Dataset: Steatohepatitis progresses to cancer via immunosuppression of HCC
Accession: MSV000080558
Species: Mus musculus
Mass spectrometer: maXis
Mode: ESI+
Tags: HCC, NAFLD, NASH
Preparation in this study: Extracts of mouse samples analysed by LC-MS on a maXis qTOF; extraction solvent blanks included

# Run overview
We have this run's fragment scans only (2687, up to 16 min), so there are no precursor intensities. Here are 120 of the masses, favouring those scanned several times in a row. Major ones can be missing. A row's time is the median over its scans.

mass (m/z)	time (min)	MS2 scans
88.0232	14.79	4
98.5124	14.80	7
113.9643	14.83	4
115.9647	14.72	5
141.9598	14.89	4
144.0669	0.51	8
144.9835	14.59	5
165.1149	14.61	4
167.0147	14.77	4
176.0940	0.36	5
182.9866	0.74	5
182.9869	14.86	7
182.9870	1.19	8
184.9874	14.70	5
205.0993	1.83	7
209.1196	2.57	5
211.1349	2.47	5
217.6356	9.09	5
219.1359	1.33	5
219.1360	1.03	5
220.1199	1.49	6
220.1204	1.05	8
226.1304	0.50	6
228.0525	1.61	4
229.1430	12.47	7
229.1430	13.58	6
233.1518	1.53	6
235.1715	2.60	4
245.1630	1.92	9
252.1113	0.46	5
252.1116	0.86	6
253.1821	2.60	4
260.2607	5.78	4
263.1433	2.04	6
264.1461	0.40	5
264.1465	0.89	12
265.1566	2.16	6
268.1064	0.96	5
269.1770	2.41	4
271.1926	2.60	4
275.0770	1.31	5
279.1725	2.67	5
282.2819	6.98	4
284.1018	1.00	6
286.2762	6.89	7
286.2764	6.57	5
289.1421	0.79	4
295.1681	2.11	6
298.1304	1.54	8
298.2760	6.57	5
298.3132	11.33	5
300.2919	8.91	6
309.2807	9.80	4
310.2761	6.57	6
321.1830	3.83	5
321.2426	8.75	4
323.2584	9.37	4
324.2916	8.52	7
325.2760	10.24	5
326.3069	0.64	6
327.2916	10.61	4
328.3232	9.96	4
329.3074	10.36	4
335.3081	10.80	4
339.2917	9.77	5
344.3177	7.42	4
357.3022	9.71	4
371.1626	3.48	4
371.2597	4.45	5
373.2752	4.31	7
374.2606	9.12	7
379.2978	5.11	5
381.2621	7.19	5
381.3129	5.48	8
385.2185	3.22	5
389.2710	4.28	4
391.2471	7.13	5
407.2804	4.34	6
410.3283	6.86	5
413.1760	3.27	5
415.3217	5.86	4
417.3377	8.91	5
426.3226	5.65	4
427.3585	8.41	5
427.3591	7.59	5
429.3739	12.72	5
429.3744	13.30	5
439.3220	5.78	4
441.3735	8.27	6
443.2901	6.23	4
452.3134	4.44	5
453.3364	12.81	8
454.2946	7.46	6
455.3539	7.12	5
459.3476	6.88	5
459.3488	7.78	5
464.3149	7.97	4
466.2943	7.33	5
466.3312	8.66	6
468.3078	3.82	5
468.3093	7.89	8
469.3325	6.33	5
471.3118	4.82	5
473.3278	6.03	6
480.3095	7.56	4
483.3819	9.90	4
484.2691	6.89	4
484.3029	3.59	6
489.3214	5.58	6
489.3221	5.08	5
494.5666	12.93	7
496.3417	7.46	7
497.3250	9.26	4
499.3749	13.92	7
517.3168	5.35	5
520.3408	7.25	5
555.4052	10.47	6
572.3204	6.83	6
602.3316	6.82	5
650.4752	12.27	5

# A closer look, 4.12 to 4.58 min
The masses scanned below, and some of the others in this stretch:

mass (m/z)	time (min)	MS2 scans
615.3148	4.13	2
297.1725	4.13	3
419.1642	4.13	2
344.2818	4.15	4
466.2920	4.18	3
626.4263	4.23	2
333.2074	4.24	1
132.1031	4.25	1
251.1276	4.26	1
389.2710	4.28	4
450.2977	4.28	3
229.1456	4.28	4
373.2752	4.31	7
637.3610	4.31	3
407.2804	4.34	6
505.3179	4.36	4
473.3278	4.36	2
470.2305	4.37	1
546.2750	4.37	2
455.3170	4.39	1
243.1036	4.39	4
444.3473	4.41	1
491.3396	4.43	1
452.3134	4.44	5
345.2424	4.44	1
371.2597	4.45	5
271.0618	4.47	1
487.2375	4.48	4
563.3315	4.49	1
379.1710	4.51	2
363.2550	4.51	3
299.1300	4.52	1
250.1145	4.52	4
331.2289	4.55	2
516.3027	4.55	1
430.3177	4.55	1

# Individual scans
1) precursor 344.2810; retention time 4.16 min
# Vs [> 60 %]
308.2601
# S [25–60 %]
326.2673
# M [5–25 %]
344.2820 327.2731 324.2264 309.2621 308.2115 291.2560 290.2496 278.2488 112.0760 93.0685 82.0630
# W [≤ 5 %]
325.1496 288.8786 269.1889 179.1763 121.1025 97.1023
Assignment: Composition C19H38NO4+; not identified further.
Peak assignments: m/z 97.1023 C7H13+; m/z 112.0760 C6H10NO+; m/z 121.1025 C9H13+; m/z 278.2488 C18H32NO+; m/z 290.2496 C19H32NO+; m/z 291.2560 C16H35O4+; m/z 308.2601 C19H34NO2+; m/z 326.2673 C19H36NO3+; m/z 344.2820 precursor

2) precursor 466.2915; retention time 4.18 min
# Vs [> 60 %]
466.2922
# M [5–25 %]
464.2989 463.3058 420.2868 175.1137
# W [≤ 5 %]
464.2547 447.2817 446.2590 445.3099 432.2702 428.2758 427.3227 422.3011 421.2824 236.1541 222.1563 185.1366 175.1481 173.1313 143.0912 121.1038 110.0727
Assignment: Mass differences fit CO2 to 422.3011, CH2O2 to 420.2868. No confident formula. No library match.

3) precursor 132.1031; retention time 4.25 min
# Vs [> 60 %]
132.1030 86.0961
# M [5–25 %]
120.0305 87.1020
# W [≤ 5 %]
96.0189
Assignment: Tentatively Leucine, CC(C)CC(N)C(=O)O or a related isomer (C6H13NO2, [M+H]+).
Peak assignments: m/z 86.0961 C5H12N+; m/z 132.1030 precursor

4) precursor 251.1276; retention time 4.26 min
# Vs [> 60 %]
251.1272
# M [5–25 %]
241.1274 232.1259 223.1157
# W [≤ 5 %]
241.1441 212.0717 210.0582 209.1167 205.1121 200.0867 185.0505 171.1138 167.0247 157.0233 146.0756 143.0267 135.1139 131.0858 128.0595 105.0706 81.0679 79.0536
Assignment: Best ion formula, uncertain: C12H20NaO4+. This scan alone may not settle the call.

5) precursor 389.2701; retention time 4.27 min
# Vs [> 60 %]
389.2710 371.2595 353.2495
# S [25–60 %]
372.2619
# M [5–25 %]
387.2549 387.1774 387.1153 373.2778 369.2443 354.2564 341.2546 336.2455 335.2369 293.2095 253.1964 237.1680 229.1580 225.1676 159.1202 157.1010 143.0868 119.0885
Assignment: Composition C24H37O4+; not identified further. Likely class: Steroids and steroid derivatives.
Peak assignments: m/z 143.0868 C11H11+; m/z 157.1010 C12H13+; m/z 229.1580 C16H21O+; m/z 253.1964 C19H25+; m/z 335.2369 C24H31O+; m/z 353.2495 C24H33O2+; m/z 371.2595 C24H35O3+; m/z 389.2710 precursor
Structure candidates, most likely first: 3beta-Hydroxy-11-oxo-5beta-chol-8-en-24-oic Acid, CC(CCC(=O)O)C1CCC2C3=C(C(=O)CC21C)C1(C)CCC(O)CC1CC3 as [M+H]+: 0.04; 3,12-Diketocholanic acid, CC(CCC(=O)O)C1CCC2C3CCC4CC(=O)CCC4(C)C3CC(=O)C12C as [M+H]+: 0.04; 3beta,7alpha,12alpha-Trihydroxychol-5-en-24-oic Acid, CC(CCC(=O)O)C1CCC2C3C(O)C=C4CC(O)CCC4(C)C3CC(O)C12C as [M+H-H2O]+: 0.03; something else: 0.89

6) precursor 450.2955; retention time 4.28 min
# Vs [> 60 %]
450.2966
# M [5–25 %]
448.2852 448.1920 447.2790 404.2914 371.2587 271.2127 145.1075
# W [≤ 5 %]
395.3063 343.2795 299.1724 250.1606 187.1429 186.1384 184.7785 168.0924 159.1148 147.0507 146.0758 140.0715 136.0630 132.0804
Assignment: Best ion formula, uncertain: C24H40N3O5+. This scan alone may not settle the call.

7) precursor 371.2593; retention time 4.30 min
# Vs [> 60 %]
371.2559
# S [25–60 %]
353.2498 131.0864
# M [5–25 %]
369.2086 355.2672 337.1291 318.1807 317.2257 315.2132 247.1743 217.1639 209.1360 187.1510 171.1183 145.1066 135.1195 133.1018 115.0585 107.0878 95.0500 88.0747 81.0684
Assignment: Best ion formula, uncertain: C24H35O3+.

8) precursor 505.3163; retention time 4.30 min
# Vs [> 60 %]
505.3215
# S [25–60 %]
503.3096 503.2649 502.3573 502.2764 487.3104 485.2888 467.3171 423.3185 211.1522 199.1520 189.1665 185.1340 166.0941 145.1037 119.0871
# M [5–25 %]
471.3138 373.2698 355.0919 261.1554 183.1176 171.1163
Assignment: Best ion formula, uncertain: C29H45O7+.

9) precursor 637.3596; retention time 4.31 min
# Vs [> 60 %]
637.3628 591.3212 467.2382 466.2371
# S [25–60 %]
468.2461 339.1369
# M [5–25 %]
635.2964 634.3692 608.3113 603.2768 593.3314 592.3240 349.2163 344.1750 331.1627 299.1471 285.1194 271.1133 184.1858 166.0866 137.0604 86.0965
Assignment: Mass differences fit C2H6O to 591.3212. Fragments with one fitting formula: 86.0965 C5H12N+. No confident formula. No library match.

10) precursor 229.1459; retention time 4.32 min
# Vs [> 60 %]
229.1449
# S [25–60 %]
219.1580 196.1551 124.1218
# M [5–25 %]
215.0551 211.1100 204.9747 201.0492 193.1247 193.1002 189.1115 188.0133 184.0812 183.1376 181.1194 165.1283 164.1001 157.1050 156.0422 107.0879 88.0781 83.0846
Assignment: Best ion formula, uncertain: C12H21O4+. This scan alone may not settle the call. Some main peaks are unassigned, so the spectrum may be mixed.

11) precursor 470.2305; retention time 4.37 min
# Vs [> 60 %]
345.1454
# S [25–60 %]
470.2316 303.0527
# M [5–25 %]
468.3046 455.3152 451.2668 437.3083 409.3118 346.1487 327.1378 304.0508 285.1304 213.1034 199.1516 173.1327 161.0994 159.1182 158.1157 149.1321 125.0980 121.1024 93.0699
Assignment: Fragments with one fitting formula: 159.1182 C12H15+, 125.0980 C8H13O+, 121.1024 C9H13+. No confident formula. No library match.

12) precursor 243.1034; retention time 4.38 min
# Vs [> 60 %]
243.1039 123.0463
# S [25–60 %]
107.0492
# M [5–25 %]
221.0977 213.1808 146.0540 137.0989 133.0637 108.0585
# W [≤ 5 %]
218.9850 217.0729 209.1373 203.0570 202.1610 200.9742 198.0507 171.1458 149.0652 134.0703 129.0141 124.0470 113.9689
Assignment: C15H15O3+; most likely C15H14O3 as [M+H]+. No structure assigned.

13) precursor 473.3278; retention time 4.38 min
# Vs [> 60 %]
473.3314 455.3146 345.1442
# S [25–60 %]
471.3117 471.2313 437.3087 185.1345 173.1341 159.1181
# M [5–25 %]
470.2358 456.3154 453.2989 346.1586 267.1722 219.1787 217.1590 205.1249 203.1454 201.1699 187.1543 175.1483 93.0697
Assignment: Best ion formula, uncertain: C29H45O5+.

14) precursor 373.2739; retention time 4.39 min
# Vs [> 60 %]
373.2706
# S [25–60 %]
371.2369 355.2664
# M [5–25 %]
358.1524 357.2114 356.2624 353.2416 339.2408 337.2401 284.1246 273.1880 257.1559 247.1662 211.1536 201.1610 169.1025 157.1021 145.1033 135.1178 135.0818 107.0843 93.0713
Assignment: Fragments with one fitting formula: 169.1025 C13H13+, 157.1021 C12H13+, 135.1178 C10H15+, 135.0818 C9H11O+, 93.0713 C7H9+. No confident formula. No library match.

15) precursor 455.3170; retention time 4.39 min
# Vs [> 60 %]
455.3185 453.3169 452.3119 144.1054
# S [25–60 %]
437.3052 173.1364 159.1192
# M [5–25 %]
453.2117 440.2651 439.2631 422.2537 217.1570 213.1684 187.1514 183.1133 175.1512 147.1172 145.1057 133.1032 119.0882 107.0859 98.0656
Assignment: Best ion formula, uncertain: C29H43O4+. Some main peaks are unassigned, so the spectrum may be mixed.

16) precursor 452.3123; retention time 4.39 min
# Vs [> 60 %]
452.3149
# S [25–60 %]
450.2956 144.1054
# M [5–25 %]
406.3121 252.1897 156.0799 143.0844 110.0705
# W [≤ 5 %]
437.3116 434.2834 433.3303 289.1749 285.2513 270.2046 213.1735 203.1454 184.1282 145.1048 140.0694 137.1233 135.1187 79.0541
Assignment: Composition C24H42N3O5+; not identified further. This scan alone may not settle the call.

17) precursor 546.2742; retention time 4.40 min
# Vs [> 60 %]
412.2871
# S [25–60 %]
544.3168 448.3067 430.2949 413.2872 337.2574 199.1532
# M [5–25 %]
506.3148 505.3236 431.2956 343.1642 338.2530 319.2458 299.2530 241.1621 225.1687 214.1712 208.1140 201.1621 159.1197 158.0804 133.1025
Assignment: Best ion formula, uncertain: C26H44NO9S+. Likely class: Steroids and steroid derivatives.
Peak assignments: m/z 133.1025 C10H13+; m/z 158.0804 C7H12NO3+; m/z 159.1197 C9H19S+; m/z 199.1532 C12H23S+; m/z 208.1140 C15H14N+; m/z 225.1687 C14H25S+; m/z 241.1621 C14H25OS+; m/z 412.2871 C23H42NO3S+; m/z 448.3067 C26H42NO5+
Structure candidates for C26H43NO9S [M+H]+, most likely first: CC(CCC(=O)NCC(=O)O)C1CCC2C3C(O)CC4CC(OS(=O)(=O)O)CCC4(C)C3CC(O)C12C: 0.29; CC(CCC(=O)NCC(=O)O)C1CCC2C3C(OS(=O)(=O)O)CC4CC(O)CCC4(C)C3CC(O)C12C: 0.19; Cholane glycine derivative, CC(CCC(=O)NCC(=O)O)C1CCC2C3C(O)CC4CC(O)CCC4(C)C3CC(OS(=O)(=O)O)C12C: 0.04; something else: 0.48

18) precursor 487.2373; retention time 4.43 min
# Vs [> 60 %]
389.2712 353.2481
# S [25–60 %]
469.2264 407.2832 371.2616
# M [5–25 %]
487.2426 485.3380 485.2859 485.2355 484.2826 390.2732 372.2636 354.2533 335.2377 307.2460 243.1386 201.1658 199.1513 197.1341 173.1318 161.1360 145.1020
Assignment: C24H39O8S+; most likely C24H38O8S as [M+H]+. No structure assigned. Likely class: Steroids and steroid derivatives.
Peak assignments: m/z 145.1020 C11H13+; m/z 161.1360 C9H21S+; m/z 173.1318 C13H17+; m/z 197.1341 C15H17+; m/z 199.1513 C12H23S+; m/z 201.1658 C15H21+; m/z 243.1386 C16H19O2+; m/z 371.2616 C21H39O3S+; m/z 389.2712 C24H37O4+; m/z 407.2832 C24H39O5+; m/z 469.2264 C24H37O7S+; m/z 487.2426 precursor

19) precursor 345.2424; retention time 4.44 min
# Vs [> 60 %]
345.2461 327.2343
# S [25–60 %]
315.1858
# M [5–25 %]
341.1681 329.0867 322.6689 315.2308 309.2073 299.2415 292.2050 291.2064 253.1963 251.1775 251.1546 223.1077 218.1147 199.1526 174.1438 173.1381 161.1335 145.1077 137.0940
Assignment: Best ion formula, uncertain: C22H33O3+.

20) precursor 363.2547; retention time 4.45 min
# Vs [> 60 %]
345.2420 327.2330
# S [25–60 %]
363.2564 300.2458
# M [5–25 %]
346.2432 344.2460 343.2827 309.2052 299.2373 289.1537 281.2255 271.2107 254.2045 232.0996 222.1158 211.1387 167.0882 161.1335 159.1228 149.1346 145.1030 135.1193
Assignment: Composition C22H35O4+; not identified further.
Peak assignments: m/z 145.1030 C11H13+; m/z 161.1335 C12H17+; m/z 281.2255 C21H29+; m/z 299.2373 C21H31O+; m/z 309.2052 C18H29O4+; m/z 327.2330 C22H31O2+; m/z 345.2420 C22H33O3+; m/z 363.2564 precursor

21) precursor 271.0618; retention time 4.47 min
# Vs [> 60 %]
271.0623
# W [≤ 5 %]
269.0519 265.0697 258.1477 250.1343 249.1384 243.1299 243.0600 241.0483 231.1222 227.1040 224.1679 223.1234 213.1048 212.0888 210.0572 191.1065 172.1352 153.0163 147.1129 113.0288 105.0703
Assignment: Best ion formula, uncertain: C15H11O5+. This scan alone may not settle the call.

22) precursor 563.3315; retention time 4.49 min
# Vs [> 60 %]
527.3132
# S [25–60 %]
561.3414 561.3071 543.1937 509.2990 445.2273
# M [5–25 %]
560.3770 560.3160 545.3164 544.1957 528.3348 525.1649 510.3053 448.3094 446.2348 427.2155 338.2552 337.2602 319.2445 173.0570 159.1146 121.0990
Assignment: Mass differences fit 2 H2O to 527.3132, 3 H2O to 509.2990. No confident formula. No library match.

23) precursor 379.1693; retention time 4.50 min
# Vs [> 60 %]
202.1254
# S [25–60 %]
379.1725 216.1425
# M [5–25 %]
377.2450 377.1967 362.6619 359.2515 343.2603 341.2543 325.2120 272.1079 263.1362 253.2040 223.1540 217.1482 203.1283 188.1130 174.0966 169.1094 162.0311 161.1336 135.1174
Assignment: C19H27N2O4S+; most likely C19H26N2O4S as [M+H]+. No structure assigned. This scan alone may not settle the call.
Peak assignments: m/z 135.1174 C10H15+; m/z 161.1336 C12H17+; m/z 174.0966 C8H16NOS+; m/z 202.1254 C10H20NOS+; m/z 216.1425 C11H22NOS+; m/z 223.1540 C14H23S+; m/z 379.1725 precursor

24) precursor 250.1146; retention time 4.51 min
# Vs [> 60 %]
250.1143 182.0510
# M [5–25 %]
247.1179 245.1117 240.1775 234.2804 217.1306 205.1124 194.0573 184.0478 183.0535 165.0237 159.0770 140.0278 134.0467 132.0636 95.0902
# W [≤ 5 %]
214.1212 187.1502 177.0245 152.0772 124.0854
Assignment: Tentatively N-(3-methylbut-2-enyl)-2-methylsulfanyl-7H-purin-6-amine, CSc1nc(NCC=C(C)C)c2[nH]cnc2n1 (C11H15N5S, [M+H]+). This scan alone may not settle the call.
Peak assignments: m/z 134.0467 C5H4N5+; m/z 140.0278 C5H6N3S+; m/z 165.0237 C6H5N4S+; m/z 177.0245 C7H5N4S+; m/z 182.0510 C6H8N5S+; m/z 250.1143 precursor
Structure candidates for C11H15N5S [M+H]+, most likely first: N-(3-methylbut-2-enyl)-2-methylsulfanyl-7H-purin-6-amine, CSc1nc(NCC=C(C)C)c2[nH]cnc2n1: 0.54; something else: 0.46

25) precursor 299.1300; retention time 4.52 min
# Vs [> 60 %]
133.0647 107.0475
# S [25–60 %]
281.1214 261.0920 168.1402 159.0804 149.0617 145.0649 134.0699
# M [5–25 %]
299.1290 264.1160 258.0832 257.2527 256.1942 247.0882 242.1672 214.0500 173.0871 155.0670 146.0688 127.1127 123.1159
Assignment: Tentatively Enterolactone, O=C1OCC(Cc2cccc(O)c2)C1Cc1cccc(O)c1 (C18H18O4, [M+H]+). Some main peaks are unassigned, so the spectrum may be mixed.

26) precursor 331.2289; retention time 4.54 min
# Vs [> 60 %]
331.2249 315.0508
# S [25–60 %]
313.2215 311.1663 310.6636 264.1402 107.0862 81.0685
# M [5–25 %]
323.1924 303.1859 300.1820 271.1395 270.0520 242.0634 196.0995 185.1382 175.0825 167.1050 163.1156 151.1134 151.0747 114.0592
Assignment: Composition C21H31O3+; not identified further. This scan alone may not settle the call. Some main peaks are unassigned, so the spectrum may be mixed.

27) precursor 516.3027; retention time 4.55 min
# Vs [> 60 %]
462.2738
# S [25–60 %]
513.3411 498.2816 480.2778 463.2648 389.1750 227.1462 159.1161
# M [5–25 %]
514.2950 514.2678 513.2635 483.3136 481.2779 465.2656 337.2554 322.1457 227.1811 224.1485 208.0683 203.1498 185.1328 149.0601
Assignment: Best ion formula, uncertain: C26H46NO7S+.

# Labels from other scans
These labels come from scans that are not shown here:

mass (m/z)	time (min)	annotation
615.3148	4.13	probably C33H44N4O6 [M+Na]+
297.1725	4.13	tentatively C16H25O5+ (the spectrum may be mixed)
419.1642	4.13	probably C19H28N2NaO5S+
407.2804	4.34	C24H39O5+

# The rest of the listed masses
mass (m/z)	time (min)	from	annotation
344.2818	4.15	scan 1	C19H38NO4+
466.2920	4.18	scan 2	unassigned
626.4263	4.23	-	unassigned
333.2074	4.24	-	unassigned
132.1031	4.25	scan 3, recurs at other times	tentatively Leucine or an isomer, C6H13NO2 [M+H]+ (perhaps background, or a peak's tail)
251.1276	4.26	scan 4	tentatively C12H20NaO4+
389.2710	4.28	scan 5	C24H37O4+
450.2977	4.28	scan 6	tentatively C24H40N3O5+
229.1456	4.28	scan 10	tentatively C12H21O4+ (the spectrum may be mixed)
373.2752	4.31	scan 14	unassigned
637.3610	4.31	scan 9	unassigned
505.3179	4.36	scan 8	tentatively C29H45O7+
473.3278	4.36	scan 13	tentatively C29H45O5+
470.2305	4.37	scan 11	unassigned
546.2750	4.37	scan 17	tentatively C26H44NO9S+
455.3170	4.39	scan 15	tentatively C29H43O4+ (the spectrum may be mixed)
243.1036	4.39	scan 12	probably C15H14O3 [M+H]+
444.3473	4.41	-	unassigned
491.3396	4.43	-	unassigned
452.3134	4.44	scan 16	probably C24H42N3O5+
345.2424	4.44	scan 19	tentatively C22H33O3+
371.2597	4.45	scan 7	tentatively C24H35O3+
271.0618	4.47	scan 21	tentatively C15H11O5+
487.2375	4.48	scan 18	probably C24H38O8S [M+H]+
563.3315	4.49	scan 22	unassigned
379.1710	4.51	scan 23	probably C19H26N2O4S [M+H]+
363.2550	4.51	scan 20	C22H35O4+
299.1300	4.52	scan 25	tentatively Enterolactone, C18H18O4 [M+H]+ (the spectrum may be mixed)
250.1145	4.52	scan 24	tentatively N-(3-methylbut-2-enyl)-2-methylsulfanyl-7H-purin-6-amine, C11H15N5S [M+H]+
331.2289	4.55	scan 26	probably C21H31O3+ (the spectrum may be mixed)
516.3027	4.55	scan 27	tentatively C26H46NO7S+
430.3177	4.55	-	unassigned